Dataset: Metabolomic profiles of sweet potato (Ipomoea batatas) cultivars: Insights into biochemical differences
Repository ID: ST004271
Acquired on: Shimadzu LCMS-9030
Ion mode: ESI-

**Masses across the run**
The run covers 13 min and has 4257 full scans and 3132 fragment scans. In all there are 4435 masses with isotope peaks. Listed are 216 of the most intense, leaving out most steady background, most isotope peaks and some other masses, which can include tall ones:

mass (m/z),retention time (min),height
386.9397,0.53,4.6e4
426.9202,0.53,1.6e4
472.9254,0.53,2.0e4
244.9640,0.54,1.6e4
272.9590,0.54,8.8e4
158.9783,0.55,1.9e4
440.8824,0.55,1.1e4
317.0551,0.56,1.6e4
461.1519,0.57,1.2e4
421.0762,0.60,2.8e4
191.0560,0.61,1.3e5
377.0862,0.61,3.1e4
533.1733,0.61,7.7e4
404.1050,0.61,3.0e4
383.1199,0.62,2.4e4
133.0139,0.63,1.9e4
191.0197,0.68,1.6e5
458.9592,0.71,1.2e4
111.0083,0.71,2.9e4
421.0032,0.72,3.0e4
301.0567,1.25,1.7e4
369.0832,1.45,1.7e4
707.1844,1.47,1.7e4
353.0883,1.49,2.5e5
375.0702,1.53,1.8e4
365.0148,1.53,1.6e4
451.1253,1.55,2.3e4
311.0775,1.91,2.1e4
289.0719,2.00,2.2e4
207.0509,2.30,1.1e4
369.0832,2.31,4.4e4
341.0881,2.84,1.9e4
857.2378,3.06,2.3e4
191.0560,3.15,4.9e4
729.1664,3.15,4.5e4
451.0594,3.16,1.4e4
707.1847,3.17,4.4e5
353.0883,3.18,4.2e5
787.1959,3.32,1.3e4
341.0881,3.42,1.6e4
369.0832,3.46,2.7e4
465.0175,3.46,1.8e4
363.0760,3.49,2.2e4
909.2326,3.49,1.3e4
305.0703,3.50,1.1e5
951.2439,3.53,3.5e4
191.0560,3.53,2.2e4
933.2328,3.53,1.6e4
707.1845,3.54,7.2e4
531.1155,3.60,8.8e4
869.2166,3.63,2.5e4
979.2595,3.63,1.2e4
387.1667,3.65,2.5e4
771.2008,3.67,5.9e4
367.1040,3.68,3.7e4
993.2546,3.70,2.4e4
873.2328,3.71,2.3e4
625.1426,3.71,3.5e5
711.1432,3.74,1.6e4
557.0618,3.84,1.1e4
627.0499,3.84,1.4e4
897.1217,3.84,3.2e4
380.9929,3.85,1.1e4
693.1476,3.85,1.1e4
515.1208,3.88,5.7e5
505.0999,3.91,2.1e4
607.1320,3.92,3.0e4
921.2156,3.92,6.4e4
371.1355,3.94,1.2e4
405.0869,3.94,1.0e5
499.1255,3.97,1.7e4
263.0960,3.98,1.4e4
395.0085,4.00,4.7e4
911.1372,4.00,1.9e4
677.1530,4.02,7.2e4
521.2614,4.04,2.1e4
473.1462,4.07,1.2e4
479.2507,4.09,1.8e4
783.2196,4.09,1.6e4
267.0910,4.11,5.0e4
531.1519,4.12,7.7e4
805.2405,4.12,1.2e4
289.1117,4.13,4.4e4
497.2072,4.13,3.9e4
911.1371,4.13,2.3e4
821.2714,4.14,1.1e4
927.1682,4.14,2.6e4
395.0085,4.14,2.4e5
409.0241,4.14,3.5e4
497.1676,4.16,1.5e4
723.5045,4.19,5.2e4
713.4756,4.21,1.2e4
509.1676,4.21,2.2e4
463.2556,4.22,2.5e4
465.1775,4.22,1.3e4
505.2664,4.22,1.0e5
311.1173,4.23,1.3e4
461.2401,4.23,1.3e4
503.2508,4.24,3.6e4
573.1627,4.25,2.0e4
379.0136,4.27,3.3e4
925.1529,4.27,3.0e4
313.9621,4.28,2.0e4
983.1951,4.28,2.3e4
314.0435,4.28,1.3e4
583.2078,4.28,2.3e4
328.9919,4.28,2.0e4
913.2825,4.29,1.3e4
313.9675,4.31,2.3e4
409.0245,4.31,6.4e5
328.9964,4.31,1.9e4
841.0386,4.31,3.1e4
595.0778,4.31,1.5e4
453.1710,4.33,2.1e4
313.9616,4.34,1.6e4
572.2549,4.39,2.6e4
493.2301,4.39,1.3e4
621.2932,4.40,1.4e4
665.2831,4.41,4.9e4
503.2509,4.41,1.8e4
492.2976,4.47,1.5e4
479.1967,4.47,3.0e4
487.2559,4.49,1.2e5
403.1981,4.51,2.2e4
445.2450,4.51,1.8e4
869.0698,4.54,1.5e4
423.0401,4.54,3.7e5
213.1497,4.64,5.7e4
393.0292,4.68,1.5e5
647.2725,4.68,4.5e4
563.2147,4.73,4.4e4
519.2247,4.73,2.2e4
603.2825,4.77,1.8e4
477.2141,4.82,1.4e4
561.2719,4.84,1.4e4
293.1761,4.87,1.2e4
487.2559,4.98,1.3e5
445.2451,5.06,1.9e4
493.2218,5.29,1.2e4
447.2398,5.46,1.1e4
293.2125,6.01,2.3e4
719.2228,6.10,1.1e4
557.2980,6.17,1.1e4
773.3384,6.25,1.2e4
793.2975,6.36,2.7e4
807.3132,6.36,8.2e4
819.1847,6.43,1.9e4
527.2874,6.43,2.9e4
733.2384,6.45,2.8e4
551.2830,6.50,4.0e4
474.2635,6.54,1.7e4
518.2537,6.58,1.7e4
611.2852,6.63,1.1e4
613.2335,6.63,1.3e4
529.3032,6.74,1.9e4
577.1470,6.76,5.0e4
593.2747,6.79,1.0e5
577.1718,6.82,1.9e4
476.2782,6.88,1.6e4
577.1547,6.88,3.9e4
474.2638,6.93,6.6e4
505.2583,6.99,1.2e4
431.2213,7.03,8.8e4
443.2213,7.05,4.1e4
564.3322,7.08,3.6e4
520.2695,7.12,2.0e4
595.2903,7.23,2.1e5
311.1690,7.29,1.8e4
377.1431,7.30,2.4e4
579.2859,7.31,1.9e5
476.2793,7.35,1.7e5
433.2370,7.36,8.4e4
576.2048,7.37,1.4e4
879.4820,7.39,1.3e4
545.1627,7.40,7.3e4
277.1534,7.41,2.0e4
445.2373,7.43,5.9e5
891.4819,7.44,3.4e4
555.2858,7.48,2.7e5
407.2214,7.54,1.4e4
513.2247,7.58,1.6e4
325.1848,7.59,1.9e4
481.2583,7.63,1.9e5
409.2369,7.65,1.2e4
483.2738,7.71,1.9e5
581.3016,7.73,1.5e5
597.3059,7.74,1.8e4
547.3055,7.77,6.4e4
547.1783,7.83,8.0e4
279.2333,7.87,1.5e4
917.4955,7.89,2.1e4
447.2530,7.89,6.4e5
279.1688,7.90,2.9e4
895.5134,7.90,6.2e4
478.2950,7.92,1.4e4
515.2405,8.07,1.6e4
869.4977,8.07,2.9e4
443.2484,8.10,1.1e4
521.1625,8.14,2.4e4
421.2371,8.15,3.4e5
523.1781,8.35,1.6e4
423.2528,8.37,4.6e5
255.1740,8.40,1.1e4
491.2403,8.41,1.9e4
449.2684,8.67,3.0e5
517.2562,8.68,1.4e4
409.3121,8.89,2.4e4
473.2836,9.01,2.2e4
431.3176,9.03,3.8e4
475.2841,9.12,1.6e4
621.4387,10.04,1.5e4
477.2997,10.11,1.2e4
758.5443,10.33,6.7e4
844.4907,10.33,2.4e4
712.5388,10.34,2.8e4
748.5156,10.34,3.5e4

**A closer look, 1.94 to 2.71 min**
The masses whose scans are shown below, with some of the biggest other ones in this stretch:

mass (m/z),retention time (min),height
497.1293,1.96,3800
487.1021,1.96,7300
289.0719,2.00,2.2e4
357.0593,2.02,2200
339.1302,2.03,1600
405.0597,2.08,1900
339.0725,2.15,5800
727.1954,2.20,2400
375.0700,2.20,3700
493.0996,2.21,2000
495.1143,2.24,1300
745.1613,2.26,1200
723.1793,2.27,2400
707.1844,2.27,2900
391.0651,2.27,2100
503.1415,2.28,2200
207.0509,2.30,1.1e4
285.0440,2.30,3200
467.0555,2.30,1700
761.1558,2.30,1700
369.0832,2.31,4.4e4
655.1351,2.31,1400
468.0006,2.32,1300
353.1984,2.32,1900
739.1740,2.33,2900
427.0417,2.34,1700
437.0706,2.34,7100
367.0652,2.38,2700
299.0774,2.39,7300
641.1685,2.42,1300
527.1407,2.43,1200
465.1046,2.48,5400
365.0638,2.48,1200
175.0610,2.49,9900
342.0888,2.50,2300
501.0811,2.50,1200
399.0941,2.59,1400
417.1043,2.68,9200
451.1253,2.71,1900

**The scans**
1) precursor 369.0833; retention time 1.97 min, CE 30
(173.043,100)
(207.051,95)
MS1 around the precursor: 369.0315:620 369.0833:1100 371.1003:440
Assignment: Ion formula C16H17O10-; adduct and structure open. A better scan would help confirm this. Some main peaks are unassigned, so the spectrum may be mixed.

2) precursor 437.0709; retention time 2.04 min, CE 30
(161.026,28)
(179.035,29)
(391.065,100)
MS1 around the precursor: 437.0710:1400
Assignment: Comes out with scan 1, and the two masses fit one molecule, C16H18O10, as [M-H]- there and [M-H+HCOONa]- here. That would make the ion C17H18NaO12-.
Assigned peaks: 179.035: C9H7O4- | 391.065: C16H16NaO10- loss of CH2O2

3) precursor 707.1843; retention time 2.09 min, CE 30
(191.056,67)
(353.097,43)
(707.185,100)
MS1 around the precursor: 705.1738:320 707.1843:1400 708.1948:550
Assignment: Best ion formula, uncertain: C32H35O18-. A better scan would help confirm this. Estimated probability 0.80.
Assigned peaks: 191.056: C7H11O6- | 707.185: precursor

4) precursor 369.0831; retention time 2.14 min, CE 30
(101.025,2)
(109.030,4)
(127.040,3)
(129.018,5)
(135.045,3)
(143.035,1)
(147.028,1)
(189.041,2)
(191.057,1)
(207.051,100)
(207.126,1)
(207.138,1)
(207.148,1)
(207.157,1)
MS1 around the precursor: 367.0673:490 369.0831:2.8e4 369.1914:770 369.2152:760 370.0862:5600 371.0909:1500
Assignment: Ion C16H17O10-, likely [M-H]- of C16H18O10; structure open. Estimated probability 1.00.
Assigned peaks: 129.018: C5H5O4- | 207.051: C7H11O7- loss of C9H6O3
Chance of each structure for C16H18O10 [M-H]-: O=C(C=Cc1ccc(O)c(O)c1)OC1CC(O)(C(=O)O)C(O)C(O)C1O 0.13 | O=C(C=Cc1ccc(O)c(O)c1)OC1C(O)C(O)CC(O)(C(=O)O)C1O (in silico) 0.06 | none of these 0.81

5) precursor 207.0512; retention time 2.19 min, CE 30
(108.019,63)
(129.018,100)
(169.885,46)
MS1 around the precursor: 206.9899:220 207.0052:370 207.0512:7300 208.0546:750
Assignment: Appears at about the same time as scan 4, which has this ion among its fragments, so it may be a piece formed before the scan. From this scan alone: Ion formula C7H11O7-; adduct and structure open. A better scan would help confirm this. Some main peaks are unassigned, so the spectrum may be mixed.

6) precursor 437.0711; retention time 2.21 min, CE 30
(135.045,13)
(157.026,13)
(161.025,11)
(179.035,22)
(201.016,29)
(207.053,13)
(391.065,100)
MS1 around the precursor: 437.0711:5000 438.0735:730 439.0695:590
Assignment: Comes out with scan 4, and together they fit one molecule, C16H18O10, as [M-H]- there and [M-H+HCOONa]- here. So this ion is probably C17H18NaO12-.
Assigned peaks: 135.045: C8H7O2- | 157.026: C8H6NaO2- | 179.035: C9H7O4- | 201.016: C9H6NaO4- | 391.065: C16H16NaO10- loss of CH2O2

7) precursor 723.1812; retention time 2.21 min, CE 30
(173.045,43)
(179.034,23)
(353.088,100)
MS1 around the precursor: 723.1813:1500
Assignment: Ion C32H35O19-, likely [M+HCOO]- of C31H34O17; structure open. Estimated probability 0.79.
Assigned peaks: 173.045: C7H9O5- | 179.034: C9H7O4- | 353.088: C16H17O9-

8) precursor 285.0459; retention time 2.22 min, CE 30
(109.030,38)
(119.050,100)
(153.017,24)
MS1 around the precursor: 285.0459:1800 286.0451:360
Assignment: Best ion formula, uncertain: C12H13O6S-. Estimated probability 0.54.
Assigned peaks: 109.030: C6H5O2- loss of C6H8O4S | 119.050: C8H7O- loss of C4H6O5S

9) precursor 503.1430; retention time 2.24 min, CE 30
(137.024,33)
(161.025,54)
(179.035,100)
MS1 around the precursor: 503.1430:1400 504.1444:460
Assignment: Best ion formula, uncertain: C21H27O14-. Estimated probability 0.81.
Assigned peaks: 137.024: C7H5O3- | 161.025: C9H5O3- | 179.035: C9H7O4-
Chance of each structure for C21H28O14 [M-H]-: O=C(C=Cc1ccc(O)c(OC2OC(CO)C(O)C(O)C2O)c1)OC1OC(CO)C(O)C(O)C1O 0.12 | O=C(C=Cc1ccc(O)c(O)c1)OC1OC(COC2OC(CO)C(O)C(O)C2O)C(O)C(O)C1O 0.07 | O=C(C=Cc1ccc(OC2OC(CO)C(O)C(O)C2O)c(O)c1)OC1OC(CO)C(O)C(O)C1O 0.07 | none of these 0.74

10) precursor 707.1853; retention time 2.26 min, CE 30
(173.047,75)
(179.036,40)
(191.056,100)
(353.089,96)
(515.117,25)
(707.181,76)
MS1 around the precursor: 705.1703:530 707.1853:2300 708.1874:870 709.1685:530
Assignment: Ion formula C32H35O18-; adduct and structure open. Estimated probability 0.99. Class: Organooxygen compounds.
Assigned peaks: 191.056: C7H11O6- | 353.089: C16H17O9- | 515.117: C25H23O12- loss of C7H12O6 | 707.181: precursor

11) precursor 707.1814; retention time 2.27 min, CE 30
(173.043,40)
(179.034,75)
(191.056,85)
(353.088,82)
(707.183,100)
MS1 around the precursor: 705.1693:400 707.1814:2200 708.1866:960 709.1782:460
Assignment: Ion formula C32H35O18-; adduct and structure open. Estimated probability 0.99. Class: Organooxygen compounds.
Assigned peaks: 179.034: C9H7O4- | 191.056: C7H11O6- | 353.088: C16H17O9- | 707.183: precursor

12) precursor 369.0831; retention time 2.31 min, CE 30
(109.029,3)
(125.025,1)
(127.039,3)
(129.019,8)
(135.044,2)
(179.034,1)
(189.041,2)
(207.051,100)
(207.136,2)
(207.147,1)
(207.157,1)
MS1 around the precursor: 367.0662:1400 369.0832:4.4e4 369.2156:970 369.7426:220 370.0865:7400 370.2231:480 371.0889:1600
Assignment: Ion C16H17O10-, likely [M-H]- of C16H18O10; structure open. Estimated probability 1.00.
Assigned peaks: 129.019: C5H5O4- | 207.051: C7H11O7- loss of C9H6O3
Chance of each structure for C16H18O10 [M-H]-: O=C(C=Cc1ccc(O)c(O)c1)OC1CC(O)(C(=O)O)C(O)C(O)C1O 0.13 | O=C(C=Cc1ccc(O)c(O)c1)OC1C(O)C(O)CC(O)(C(=O)O)C1O (in silico) 0.06 | none of these 0.81

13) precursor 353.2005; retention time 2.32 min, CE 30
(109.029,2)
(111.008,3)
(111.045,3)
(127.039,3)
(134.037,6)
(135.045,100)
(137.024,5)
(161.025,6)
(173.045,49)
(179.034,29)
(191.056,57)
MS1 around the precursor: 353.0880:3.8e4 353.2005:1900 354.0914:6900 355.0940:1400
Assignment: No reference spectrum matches. Ranked ion formulas (unconfirmed): C16H33O6S- 0.56. The first would be C16H34O6S as [M-H]-. If C16H33O6S-: peaks explained: 191.056 C7H11O6-, 173.045 C7H9O5-, 137.024 C7H5O3-, 135.045 C8H7O2-. The spectrum may be mixed.

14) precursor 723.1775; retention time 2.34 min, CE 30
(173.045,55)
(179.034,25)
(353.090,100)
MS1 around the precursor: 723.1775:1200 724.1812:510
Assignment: Ion C32H35O19-, likely [M+HCOO]- of C31H34O17; structure open.

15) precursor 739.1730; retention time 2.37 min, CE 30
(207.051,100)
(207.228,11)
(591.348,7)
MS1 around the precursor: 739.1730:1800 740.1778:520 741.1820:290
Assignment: This mass peaks at the same time as that of scan 4, and the two masses fit one molecule, C16H18O10, as [M-H]- there and [2M-H]- here. So this ion is probably C32H35O20-.
Assigned peaks: 207.051: C7H11O7-

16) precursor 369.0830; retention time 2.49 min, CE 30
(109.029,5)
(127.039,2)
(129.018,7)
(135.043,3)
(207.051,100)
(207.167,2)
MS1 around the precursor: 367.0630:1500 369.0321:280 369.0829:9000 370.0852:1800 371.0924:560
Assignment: Ion C16H17O10-, likely [M-H]- of C16H18O10; structure open. Estimated probability 1.00.
Assigned peaks: 109.029: C6H5O2- | 207.051: C7H11O7- loss of C9H6O3
Chance of each structure for C16H18O10 [M-H]-: O=C(C=Cc1ccc(O)c(O)c1)OC1CC(O)(C(=O)O)C(O)C(O)C1O 0.13 | O=C(C=Cc1ccc(O)c(O)c1)OC1C(O)C(O)CC(O)(C(=O)O)C1O (in silico) 0.06 | none of these 0.81

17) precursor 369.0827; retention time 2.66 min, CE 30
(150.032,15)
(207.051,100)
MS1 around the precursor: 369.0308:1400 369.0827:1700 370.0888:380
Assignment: Ion formula C16H17O10-; adduct and structure open. A better scan would help confirm this. Estimated probability 0.95.
Assigned peaks: 150.032: C8H6O3-• | 207.051: C7H11O7- loss of C9H6O3

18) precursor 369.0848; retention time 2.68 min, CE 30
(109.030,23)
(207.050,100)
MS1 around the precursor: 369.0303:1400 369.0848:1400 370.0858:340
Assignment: Ion C16H17O10-, likely [M-H]- of C16H18O10; structure open. Estimated probability 0.99.
Assigned peaks: 109.030: C6H5O2- | 207.050: C7H11O7- loss of C9H6O3
Chance of each structure for C16H18O10 [M-H]-: O=C(C=Cc1ccc(O)c(O)c1)OC1CC(O)(C(=O)O)C(O)C(O)C1O 0.13 | O=C(C=Cc1ccc(O)c(O)c1)OC1C(O)C(O)CC(O)(C(=O)O)C1O (in silico) 0.06 | none of these 0.81

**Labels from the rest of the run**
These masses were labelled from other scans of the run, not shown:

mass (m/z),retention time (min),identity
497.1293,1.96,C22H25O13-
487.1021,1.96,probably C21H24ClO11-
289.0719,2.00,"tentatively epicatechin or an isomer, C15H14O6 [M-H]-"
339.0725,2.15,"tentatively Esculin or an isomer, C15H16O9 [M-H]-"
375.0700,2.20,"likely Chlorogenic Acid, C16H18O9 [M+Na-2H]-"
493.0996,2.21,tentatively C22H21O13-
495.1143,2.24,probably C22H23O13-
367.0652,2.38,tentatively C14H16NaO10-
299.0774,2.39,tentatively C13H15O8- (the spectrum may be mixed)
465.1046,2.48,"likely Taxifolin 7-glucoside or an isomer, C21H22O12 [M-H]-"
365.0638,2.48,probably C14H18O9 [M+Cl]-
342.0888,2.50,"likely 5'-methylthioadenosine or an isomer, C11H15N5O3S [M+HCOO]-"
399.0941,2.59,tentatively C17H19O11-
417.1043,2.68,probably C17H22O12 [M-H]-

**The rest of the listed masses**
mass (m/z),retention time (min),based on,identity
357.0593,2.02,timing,probably [M-H+HCOONa]- of the molecule that gives 289.0719 (tentatively epicatechin or an isomer)
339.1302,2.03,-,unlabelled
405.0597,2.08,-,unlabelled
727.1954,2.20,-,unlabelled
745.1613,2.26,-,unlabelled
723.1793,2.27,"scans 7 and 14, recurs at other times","probably C31H34O17 [M+HCOO]- (perhaps background, or a peak's tail)"
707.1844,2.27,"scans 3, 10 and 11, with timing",probably [2M-H]- of the molecule that gives 375.0700 (likely Chlorogenic Acid)
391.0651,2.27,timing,probably [M+Na-2H]- of the molecule that gives 369.0832 (C16H18O10)
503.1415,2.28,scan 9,tentatively C21H27O14-
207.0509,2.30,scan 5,probably C7H11O7- (the spectrum may be mixed)
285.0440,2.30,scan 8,tentatively C12H13O6S-
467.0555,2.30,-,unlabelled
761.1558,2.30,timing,probably [2M+Na-2H]- of the molecule that gives 369.0832 (C16H18O10)
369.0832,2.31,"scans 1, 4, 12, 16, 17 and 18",probably C16H18O10 [M-H]-
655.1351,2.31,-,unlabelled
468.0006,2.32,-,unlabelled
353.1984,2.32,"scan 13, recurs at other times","unlabelled (perhaps background, or a peak's tail)"
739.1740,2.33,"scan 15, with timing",probably [2M-H]- of the molecule that gives 369.0832 (C16H18O10)
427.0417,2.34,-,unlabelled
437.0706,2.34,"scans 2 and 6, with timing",probably [M-H+HCOONa]- of the molecule that gives 369.0832 (C16H18O10)
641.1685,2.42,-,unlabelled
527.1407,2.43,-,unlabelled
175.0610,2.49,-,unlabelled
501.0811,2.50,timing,probably [M+Cl]- of the molecule that gives 465.1046 (likely Taxifolin 7-glucoside or an isomer)
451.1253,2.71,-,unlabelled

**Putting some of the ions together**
- At 2.00 min, 2 masses probably come from one molecule, tentatively epicatechin or an isomer (C15H14O6): 289.0719 [M-H]- and 357.0593 [M-H+HCOONa]-.
- At 2.20 min, 2 masses probably come from one molecule, likely Chlorogenic Acid (C16H18O9): 375.0700 [M+Na-2H]- and 707.1844 [2M-H]-.
- At 2.31 min, 5 masses probably come from one molecule, C16H18O10: 369.0832 [M-H]-, 391.0651 [M+Na-2H]-, 437.0706 [M-H+HCOONa]-, 739.1740 [2M-H]- and 761.1558 [2M+Na-2H]-.
- At 2.48 min, 2 masses probably come from one molecule, likely Taxifolin 7-glucoside or an isomer (C21H22O12): 465.1046 [M-H]- and 501.0811 [M+Cl]-.